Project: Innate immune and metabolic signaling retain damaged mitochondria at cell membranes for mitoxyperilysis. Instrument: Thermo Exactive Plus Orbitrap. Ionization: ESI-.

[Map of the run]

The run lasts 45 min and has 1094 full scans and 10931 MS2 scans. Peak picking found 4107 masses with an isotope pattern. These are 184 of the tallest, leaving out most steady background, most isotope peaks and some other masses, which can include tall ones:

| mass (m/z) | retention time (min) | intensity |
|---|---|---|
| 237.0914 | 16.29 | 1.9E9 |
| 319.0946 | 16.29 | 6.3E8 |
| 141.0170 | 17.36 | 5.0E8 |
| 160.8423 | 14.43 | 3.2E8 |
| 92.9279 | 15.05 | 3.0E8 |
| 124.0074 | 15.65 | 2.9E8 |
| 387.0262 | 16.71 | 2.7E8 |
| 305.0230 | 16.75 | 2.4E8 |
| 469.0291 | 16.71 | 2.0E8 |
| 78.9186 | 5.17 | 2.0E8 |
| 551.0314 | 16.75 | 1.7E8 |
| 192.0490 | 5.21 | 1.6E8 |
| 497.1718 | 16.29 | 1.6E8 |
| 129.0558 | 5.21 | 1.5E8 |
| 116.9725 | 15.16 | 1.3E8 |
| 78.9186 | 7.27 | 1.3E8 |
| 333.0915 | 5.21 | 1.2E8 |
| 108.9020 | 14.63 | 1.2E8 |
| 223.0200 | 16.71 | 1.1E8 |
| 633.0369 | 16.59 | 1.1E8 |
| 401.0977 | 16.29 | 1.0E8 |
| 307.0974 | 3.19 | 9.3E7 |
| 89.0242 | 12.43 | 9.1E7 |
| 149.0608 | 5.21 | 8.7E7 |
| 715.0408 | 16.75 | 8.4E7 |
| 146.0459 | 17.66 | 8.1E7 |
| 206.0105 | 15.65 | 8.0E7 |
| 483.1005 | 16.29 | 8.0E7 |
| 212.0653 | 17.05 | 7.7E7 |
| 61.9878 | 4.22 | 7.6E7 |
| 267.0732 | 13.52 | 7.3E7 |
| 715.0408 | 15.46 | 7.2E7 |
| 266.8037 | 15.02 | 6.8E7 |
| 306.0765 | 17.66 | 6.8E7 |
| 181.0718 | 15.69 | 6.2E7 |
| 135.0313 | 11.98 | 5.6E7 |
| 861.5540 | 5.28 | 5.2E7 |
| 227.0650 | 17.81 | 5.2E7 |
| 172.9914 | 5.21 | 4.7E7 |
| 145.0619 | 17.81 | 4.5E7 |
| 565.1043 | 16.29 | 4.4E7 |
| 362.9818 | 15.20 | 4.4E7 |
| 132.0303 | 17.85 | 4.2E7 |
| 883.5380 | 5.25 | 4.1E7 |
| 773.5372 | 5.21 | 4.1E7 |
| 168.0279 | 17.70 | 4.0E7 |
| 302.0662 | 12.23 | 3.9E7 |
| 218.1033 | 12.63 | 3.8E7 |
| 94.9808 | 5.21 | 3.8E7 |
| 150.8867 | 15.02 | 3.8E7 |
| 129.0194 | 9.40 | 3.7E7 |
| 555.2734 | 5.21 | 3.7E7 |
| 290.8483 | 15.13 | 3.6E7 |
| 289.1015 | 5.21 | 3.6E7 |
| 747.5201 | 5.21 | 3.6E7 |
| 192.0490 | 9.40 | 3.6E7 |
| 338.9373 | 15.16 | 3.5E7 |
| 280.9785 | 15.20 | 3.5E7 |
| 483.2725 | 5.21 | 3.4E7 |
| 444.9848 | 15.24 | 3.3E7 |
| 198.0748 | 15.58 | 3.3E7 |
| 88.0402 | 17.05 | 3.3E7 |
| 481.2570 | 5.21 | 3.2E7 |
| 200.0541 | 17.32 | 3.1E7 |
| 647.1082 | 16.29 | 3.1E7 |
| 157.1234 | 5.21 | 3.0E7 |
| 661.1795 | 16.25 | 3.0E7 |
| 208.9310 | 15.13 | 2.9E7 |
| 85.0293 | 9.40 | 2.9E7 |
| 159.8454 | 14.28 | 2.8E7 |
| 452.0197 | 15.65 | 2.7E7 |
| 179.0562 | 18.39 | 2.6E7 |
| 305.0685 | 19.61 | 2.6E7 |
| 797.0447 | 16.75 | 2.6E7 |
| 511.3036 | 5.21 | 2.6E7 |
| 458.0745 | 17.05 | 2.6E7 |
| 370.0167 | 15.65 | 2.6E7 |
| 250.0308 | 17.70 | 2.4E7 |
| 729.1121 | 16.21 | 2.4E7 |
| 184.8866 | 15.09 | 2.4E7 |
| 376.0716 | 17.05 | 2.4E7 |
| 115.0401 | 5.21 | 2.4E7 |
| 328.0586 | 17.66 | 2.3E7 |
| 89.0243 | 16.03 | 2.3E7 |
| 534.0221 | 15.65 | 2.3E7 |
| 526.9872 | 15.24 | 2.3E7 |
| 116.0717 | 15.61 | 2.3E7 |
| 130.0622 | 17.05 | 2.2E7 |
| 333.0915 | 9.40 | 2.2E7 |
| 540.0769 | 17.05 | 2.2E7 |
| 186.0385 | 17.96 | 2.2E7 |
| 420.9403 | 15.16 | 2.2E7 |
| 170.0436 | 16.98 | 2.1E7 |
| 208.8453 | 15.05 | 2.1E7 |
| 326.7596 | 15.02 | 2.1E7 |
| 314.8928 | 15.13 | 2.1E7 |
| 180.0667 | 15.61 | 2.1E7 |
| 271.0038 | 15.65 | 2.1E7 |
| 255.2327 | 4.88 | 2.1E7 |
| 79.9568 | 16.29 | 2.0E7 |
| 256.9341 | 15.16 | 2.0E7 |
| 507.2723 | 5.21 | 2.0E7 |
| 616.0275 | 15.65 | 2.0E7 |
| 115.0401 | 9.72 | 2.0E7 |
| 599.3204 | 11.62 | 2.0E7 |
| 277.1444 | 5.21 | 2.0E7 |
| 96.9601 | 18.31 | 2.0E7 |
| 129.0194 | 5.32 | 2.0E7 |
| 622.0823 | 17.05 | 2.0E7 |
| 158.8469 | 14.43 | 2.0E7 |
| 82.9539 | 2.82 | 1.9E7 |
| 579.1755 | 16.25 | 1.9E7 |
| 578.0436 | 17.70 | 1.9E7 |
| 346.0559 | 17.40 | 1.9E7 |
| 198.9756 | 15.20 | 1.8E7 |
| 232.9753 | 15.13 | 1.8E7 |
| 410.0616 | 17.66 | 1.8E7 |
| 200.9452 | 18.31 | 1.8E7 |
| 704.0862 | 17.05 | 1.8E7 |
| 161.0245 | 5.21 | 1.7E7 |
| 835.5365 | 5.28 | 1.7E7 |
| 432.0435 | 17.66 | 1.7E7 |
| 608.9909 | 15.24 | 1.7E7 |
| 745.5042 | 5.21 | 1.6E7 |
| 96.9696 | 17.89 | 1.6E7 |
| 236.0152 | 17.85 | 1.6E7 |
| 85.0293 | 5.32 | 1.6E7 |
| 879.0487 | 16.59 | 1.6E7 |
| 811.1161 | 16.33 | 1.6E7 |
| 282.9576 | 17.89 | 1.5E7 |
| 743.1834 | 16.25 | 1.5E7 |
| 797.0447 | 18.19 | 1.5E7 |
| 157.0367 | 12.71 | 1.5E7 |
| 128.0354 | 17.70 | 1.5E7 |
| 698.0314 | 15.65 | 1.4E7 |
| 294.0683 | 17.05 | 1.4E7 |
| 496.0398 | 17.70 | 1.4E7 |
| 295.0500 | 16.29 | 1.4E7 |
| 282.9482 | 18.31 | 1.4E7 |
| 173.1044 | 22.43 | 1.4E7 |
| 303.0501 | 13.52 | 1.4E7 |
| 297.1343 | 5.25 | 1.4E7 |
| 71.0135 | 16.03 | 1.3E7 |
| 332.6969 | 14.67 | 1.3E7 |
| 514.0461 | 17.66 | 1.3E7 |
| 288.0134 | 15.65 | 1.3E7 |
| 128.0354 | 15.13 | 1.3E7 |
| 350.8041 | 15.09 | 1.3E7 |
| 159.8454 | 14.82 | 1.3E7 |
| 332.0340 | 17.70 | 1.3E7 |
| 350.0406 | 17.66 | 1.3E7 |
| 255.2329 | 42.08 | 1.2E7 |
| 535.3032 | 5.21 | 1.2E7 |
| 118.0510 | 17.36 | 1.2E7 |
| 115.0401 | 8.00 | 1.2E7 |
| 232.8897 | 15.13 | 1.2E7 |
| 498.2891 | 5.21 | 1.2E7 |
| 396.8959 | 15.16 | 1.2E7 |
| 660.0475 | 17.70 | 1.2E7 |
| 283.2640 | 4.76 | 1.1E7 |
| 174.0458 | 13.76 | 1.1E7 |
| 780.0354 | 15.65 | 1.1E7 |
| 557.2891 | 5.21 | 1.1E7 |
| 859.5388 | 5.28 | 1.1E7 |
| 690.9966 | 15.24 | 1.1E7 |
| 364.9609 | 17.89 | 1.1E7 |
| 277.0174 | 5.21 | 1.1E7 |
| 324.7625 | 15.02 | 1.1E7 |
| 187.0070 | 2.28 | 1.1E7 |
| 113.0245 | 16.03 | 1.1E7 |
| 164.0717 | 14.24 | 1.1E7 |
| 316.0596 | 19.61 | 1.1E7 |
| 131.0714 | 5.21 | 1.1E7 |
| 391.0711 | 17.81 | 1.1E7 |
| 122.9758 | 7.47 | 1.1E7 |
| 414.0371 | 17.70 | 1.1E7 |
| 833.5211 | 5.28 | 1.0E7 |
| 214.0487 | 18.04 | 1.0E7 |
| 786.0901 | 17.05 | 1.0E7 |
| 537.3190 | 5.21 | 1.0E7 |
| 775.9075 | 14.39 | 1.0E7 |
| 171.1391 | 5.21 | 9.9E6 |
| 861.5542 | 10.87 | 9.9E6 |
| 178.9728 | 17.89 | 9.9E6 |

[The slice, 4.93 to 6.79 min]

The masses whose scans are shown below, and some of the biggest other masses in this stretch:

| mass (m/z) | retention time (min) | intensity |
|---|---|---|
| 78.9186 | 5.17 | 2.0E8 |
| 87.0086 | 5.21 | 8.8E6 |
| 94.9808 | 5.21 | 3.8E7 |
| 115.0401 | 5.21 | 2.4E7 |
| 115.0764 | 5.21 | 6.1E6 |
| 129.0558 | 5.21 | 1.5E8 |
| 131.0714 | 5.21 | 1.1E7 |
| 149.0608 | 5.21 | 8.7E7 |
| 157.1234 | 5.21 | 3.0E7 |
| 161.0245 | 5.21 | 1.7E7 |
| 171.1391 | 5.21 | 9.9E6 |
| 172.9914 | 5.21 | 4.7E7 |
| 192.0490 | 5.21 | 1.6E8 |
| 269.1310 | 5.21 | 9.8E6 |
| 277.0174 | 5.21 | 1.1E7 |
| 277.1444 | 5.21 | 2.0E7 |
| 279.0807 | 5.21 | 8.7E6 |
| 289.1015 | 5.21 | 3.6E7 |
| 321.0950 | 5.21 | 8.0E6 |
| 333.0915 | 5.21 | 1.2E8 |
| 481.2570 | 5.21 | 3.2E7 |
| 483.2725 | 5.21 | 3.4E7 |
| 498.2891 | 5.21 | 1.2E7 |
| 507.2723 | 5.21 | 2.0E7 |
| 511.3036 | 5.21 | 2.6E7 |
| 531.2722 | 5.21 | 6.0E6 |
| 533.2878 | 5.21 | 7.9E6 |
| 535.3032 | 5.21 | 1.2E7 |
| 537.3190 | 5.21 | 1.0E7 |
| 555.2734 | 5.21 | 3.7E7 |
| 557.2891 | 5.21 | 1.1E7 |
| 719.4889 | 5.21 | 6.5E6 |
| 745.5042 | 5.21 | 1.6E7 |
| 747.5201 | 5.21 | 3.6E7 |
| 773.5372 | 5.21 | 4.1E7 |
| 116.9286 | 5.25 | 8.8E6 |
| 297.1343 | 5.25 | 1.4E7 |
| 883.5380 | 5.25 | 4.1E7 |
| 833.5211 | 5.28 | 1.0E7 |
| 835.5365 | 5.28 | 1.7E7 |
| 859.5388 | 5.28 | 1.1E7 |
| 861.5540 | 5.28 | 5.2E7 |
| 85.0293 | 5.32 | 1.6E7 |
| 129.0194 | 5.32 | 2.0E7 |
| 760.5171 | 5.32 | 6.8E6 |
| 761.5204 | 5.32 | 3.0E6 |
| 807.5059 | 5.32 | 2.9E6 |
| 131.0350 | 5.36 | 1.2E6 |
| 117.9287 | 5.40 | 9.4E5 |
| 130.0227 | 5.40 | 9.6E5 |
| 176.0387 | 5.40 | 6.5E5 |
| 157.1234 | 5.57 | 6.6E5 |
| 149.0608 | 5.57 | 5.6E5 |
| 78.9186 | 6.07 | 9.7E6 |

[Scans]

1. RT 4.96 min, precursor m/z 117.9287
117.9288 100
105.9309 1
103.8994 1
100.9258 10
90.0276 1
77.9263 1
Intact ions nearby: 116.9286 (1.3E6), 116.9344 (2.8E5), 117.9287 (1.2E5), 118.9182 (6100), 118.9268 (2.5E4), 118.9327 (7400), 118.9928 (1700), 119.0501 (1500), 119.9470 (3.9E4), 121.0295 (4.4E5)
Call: Likely inorganic or metal-containing ion. Confidence 0.65.

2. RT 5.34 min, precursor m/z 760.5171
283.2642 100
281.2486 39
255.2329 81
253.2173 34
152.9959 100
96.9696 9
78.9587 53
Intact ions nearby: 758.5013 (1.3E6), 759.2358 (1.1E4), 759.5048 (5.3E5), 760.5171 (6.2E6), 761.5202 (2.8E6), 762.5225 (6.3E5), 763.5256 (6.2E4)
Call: C40H75NO10P-; most likely C40H76NO10P as [M-H]-. No structure assigned. Confidence 0.97. Class: Glycerophospholipids.
Peak assignments: 283.2642: C18H35O2-; 281.2486: C18H33O2-; 255.2329: C16H31O2-; 253.2173: C16H29O2-; 152.9959: C3H6O5P-; 96.9696: H2O4P-; 78.9587: O3P-

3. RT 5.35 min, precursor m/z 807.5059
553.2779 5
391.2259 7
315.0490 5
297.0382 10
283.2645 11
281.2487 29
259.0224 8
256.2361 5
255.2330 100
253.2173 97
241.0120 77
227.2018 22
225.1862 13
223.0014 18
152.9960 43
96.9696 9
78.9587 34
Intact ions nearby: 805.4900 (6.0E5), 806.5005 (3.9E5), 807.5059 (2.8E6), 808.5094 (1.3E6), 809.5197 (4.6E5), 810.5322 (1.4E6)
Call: Level 3: PI 16:0_16:1 | C41H77O13P | [M-H]-.
Peak assignments: 553.2779: C25H46O11P-; 391.2259: C19H36O6P-; 315.0490: C9H16O10P-; 297.0382: C9H14O9P-; 283.2645: C18H35O2-; 281.2487: C18H33O2-; 259.0224: C6H12O9P-; 255.2330: C16H31O2-; 253.2173: C16H29O2-; 241.0120: C6H10O8P-; 227.2018: C14H27O2-; 225.1862: C14H25O2-; 223.0014: C6H8O7P-; 152.9960: C3H6O5P-; 96.9696: H2O4P-; 78.9587: O3P-

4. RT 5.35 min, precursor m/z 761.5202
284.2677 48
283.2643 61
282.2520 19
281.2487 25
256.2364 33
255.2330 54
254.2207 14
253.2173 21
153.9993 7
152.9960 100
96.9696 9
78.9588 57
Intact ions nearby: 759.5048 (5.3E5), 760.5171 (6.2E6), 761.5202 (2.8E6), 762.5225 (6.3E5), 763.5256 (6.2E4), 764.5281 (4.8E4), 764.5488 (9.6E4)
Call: Probably PS 34:1, C40H76NO10P, as [M-H]-. The selected precursor is its M+1 isotope peak. Confidence 0.77.

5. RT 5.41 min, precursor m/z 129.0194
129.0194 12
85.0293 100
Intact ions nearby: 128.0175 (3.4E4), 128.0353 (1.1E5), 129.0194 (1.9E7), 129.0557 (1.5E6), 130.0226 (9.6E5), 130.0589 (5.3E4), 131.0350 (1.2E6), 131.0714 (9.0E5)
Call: C5H5O4-; most likely C5H6O4 as [M-H]-. No structure assigned. Confidence 0.99.
Peak assignments: 129.0194: C5H5O4- precursor; 85.0293: C4H5O2- loss of CO2
Candidates for C5H6O4 [M-H]-, with the chance of each: 20% Itaconic acid, C=C(CC(=O)O)C(=O)O; 4% 3-hydroxy-4-oxopent-2-enoic acid, CC(=O)C(O)=CC(=O)O; 76% none of these

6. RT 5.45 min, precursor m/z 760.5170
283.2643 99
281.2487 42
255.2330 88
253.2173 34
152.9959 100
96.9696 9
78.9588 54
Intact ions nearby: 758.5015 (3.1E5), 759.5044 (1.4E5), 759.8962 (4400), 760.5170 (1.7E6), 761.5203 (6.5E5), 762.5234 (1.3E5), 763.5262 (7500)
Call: C40H75NO10P-; most likely C40H76NO10P as [M-H]-. No structure assigned. Confidence 0.97. Class: Glycerophospholipids.
Peak assignments: 283.2643: C18H35O2-; 281.2487: C18H33O2-; 255.2330: C16H31O2-; 253.2173: C16H29O2-; 152.9959: C3H6O5P-; 96.9696: H2O4P-; 78.9588: O3P-

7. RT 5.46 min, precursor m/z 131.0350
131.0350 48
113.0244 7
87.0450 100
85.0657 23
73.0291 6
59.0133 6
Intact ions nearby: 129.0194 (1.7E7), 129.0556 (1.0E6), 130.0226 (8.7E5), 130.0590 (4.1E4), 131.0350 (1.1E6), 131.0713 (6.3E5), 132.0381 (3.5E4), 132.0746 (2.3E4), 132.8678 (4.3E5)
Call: Ion formula C5H7O4-; adduct and structure open. Confidence 1.00.
Peak assignments: 131.0350: C5H7O4- precursor; 113.0244: C5H5O3- loss of H2O; 87.0450: C4H7O2- loss of CO2; 73.0291: C3H5O2- loss of C2H2O2; 59.0133: C2H3O2- loss of C3H4O2

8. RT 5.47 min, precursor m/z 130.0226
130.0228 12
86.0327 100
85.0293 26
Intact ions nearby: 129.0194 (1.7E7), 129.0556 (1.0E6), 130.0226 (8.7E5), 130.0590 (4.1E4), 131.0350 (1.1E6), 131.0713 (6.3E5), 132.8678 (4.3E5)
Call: Ion formula C5H5O4-; adduct and structure open. The selected precursor is its M+1 isotope peak.

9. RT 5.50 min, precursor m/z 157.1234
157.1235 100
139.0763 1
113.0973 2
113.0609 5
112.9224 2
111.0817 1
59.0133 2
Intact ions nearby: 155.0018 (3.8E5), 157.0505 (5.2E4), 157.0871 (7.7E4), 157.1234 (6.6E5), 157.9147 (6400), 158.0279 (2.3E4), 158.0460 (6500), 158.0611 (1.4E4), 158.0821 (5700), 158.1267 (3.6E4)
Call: C9H17O2-; most likely C9H18O2 as [M-H]-. No structure assigned. Confidence 1.00. Class: Fatty Acyls.
Peak assignments: 157.1235: C9H17O2- precursor; 113.0973: C7H13O- loss of C2H4O; 113.0609: C6H9O2- loss of C3H8; 111.0817: C7H11O- loss of C2H6O; 59.0133: C2H3O2- loss of C7H14
Candidates for C9H18O2 [M-H]-, with the chance of each: 6% Heptyl acetate, CCCCCCCOC(C)=O; 5% 3,4,5-trimethylhexanoic acid, CC(C)C(C)C(C)CC(=O)O; 5% 4-methyl-3-propan-2-ylpentanoic acid, CC(C)C(CC(=O)O)C(C)C; 4% Perlargonic acid, CCCCCCCCC(=O)O; 80% none of these

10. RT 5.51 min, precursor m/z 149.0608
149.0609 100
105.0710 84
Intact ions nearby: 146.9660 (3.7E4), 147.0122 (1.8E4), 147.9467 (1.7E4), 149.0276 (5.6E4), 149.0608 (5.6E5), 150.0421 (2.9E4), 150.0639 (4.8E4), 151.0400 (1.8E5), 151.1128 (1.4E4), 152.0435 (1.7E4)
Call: C9H9O2-; most likely C9H10O2 as [M-H]-. No structure assigned. Confidence 0.90.
Peak assignments: 149.0609: C9H9O2- precursor; 105.0710: C8H9- loss of CO2
Candidates for C9H10O2 [M-H]-, with the chance of each: 12% 2,4-dimethylbenzoic acid, Cc1ccc(C(=O)O)c(C)c1; 9% Hydratropic acid, CC(C(=O)O)c1ccccc1; 5% 3,4-Dimethylbenzoic acid, Cc1ccc(C(=O)O)cc1C; 4% 2,5-dimethylbenzoic acid, Cc1ccc(C)c(C(=O)O)c1; 70% none of these

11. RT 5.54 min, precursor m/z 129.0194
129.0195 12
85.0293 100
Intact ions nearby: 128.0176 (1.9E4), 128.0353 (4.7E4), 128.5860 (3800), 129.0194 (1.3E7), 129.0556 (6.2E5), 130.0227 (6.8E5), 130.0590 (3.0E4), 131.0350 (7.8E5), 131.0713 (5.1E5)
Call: C5H5O4-; most likely C5H6O4 as [M-H]-. No structure assigned. Confidence 0.99.
Peak assignments: 129.0195: C5H5O4- precursor; 85.0293: C4H5O2- loss of CO2
Candidates for C5H6O4 [M-H]-, with the chance of each: 20% Itaconic acid, C=C(CC(=O)O)C(=O)O; 4% 3-hydroxy-4-oxopent-2-enoic acid, CC(=O)C(O)=CC(=O)O; 76% none of these

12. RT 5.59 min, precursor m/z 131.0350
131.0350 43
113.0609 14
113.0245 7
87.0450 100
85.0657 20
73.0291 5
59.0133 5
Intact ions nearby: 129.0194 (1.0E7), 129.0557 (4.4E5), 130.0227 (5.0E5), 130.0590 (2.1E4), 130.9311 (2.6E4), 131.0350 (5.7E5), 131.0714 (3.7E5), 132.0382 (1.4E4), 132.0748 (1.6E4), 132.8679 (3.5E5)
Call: Ion formula C5H7O4-; adduct and structure open. Confidence 1.00.
Peak assignments: 131.0350: C5H7O4- precursor; 113.0245: C5H5O3- loss of H2O; 87.0450: C4H7O2- loss of CO2; 73.0291: C3H5O2- loss of C2H2O2; 59.0133: C2H3O2- loss of C3H4O2

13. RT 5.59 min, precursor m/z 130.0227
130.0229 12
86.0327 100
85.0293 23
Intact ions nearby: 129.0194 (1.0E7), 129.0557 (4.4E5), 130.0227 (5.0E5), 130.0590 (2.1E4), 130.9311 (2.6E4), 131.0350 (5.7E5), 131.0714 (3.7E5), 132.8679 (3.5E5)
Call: Ion formula C5H5O4-; adduct and structure open. The selected precursor is its M+1 isotope peak.

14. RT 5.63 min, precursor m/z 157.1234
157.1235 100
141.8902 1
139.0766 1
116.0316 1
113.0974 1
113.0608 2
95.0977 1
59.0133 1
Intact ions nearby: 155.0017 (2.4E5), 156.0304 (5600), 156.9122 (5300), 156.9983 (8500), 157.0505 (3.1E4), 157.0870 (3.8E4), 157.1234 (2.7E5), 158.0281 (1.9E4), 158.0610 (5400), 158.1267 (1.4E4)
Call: C9H17O2-; most likely C9H18O2 as [M-H]-. No structure assigned. Confidence 0.86.
Peak assignments: 157.1235: C9H17O2- precursor; 113.0974: C7H13O- loss of C2H4O; 113.0608: C6H9O2- loss of C3H8; 59.0133: C2H3O2- loss of C7H14
Candidates for C9H18O2 [M-H]-, with the chance of each: 31% 3,5,5-trimethyl-hexanoic acid, CC(CC(=O)O)CC(C)(C)C; 6% 3-methyl-2-propan-2-ylpentanoic acid, CCC(C)C(C(=O)O)C(C)C; 63% none of these

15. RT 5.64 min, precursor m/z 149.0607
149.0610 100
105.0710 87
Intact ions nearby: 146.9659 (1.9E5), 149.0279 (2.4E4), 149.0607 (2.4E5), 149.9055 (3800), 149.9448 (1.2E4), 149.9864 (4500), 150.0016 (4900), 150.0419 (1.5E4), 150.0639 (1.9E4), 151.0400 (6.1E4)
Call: C9H9O2-; most likely C9H10O2 as [M-H]-. No structure assigned. Confidence 0.94.
Peak assignments: 149.0610: C9H9O2- precursor; 105.0710: C8H9- loss of CO2
Candidates for C9H10O2 [M-H]-, with the chance of each: 11% 2,4-dimethylbenzoic acid, Cc1ccc(C(=O)O)c(C)c1; 6% Hydratropic acid, CC(C(=O)O)c1ccccc1; 4% 3,4-Dimethylbenzoic acid, Cc1ccc(C(=O)O)cc1C; 79% none of these

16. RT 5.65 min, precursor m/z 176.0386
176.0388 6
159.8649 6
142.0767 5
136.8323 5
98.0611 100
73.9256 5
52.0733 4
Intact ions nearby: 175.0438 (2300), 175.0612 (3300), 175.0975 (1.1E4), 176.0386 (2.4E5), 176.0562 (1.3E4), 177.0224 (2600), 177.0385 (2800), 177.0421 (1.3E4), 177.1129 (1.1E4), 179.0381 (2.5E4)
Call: C6H10NO3S-; most likely C6H11NO3S as [M-H]-. No structure assigned. Confidence 0.83.
Peak assignments: 176.0388: C6H10NO3S- precursor; 98.0611: C5H8NO- loss of CH2O2S

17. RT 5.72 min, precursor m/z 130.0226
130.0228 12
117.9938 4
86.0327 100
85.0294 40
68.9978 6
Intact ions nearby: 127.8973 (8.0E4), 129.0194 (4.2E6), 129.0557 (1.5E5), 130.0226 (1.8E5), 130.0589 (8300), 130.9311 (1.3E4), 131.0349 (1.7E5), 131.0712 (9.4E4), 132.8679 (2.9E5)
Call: Ion formula C5H5O4-; adduct and structure open. The selected precursor is its M+1 isotope peak.

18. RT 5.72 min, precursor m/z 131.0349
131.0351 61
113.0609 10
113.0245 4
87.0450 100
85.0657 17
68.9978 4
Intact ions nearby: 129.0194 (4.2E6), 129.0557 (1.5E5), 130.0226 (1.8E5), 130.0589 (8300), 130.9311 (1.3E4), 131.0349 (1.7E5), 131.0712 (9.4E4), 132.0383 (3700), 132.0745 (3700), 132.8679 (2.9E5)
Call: Ion formula C5H7O4-; adduct and structure open. Confidence 1.00.
Peak assignments: 131.0351: C5H7O4- precursor; 113.0245: C5H5O3- loss of H2O; 87.0450: C4H7O2- loss of CO2; 68.9978: C3HO2- loss of C2H6O2

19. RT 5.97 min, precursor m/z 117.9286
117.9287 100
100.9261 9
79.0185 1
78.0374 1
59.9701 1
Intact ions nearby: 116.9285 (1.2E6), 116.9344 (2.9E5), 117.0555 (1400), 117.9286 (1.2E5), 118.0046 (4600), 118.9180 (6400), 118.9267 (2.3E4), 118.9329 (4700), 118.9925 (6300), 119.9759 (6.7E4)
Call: Likely inorganic or metal-containing ion. Confidence 0.65.

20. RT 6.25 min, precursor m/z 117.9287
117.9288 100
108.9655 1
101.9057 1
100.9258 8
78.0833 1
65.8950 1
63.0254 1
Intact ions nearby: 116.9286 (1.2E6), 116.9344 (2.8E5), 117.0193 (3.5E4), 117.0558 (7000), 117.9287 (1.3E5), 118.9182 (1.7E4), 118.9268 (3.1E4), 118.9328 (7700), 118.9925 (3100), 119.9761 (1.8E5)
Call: Likely inorganic or metal-containing ion. Confidence 0.65.

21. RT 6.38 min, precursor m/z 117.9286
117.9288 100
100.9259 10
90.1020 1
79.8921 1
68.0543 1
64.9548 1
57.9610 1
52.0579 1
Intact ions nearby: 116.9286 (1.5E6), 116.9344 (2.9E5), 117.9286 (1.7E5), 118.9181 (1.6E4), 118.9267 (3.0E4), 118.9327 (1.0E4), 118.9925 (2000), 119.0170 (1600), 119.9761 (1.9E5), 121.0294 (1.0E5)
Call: Likely inorganic or metal-containing ion. Confidence 0.65.

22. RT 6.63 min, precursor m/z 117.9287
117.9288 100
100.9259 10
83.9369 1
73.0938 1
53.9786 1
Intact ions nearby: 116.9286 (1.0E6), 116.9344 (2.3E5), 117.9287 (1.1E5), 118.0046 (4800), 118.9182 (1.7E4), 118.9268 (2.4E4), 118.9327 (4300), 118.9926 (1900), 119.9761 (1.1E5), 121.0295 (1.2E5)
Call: Likely inorganic or metal-containing ion. Confidence 0.65.

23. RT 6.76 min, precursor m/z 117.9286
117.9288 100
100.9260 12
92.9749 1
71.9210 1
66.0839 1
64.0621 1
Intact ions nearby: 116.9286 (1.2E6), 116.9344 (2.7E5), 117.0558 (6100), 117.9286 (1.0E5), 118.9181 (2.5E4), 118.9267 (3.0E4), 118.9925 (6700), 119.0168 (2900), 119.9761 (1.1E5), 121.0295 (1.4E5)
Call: Likely inorganic or metal-containing ion. Confidence 0.65.

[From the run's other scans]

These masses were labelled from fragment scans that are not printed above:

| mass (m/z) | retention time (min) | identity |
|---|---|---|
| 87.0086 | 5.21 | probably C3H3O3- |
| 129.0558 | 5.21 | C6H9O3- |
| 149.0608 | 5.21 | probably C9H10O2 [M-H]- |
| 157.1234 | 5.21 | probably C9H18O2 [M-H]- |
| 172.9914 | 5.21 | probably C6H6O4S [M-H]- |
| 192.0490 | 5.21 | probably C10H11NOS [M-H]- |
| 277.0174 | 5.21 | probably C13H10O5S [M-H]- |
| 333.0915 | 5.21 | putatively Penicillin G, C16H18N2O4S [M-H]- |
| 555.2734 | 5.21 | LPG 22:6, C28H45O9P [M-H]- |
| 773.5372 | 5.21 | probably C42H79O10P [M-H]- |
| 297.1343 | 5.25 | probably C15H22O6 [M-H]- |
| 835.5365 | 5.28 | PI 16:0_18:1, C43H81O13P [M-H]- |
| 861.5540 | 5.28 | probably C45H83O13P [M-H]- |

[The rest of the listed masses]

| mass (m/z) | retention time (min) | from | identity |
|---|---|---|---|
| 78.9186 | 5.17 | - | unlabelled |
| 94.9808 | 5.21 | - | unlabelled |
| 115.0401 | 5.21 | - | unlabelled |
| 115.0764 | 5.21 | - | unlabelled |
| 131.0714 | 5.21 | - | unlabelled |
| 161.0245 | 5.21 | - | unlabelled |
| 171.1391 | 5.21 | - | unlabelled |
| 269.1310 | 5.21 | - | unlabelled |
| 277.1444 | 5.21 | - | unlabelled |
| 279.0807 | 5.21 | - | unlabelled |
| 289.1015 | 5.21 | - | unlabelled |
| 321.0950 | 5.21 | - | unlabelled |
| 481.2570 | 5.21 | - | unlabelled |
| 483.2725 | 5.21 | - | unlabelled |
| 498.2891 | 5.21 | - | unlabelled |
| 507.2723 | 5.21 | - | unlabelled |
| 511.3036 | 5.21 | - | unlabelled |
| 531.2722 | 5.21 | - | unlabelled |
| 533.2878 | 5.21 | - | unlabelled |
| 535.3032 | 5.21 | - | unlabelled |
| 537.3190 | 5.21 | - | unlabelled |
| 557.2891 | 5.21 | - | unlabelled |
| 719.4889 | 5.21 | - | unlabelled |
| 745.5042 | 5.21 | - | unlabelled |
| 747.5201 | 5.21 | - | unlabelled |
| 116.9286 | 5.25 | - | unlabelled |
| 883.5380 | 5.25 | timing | probably [M+Na-2H]- of the molecule that gives 861.5540 (C45H83O13P) |
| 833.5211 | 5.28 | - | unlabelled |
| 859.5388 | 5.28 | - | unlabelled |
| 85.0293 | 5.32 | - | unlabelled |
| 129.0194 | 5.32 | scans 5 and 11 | probably C5H6O4 [M-H]- |
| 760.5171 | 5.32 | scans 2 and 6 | probably C40H76NO10P [M-H]- |
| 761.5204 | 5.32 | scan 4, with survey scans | probably an isotope peak of 760.5171 |
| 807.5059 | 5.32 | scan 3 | PI 16:0_16:1, C41H77O13P [M-H]- |
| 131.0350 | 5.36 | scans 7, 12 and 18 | C5H7O4- |
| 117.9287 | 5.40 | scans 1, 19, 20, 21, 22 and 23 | probably an inorganic or metal-containing ion |
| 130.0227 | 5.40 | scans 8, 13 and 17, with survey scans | probably an isotope peak of 129.0194 |
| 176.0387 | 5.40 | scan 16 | probably C6H11NO3S [M-H]- |
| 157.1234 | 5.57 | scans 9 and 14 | probably C9H18O2 [M-H]- |
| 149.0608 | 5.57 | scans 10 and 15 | probably C9H10O2 [M-H]- |
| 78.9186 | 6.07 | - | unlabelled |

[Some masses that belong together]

- At 5.28 min, 2 masses probably come from one molecule, C45H83O13P: 861.5540 [M-H]- and 883.5380 [M+Na-2H]-.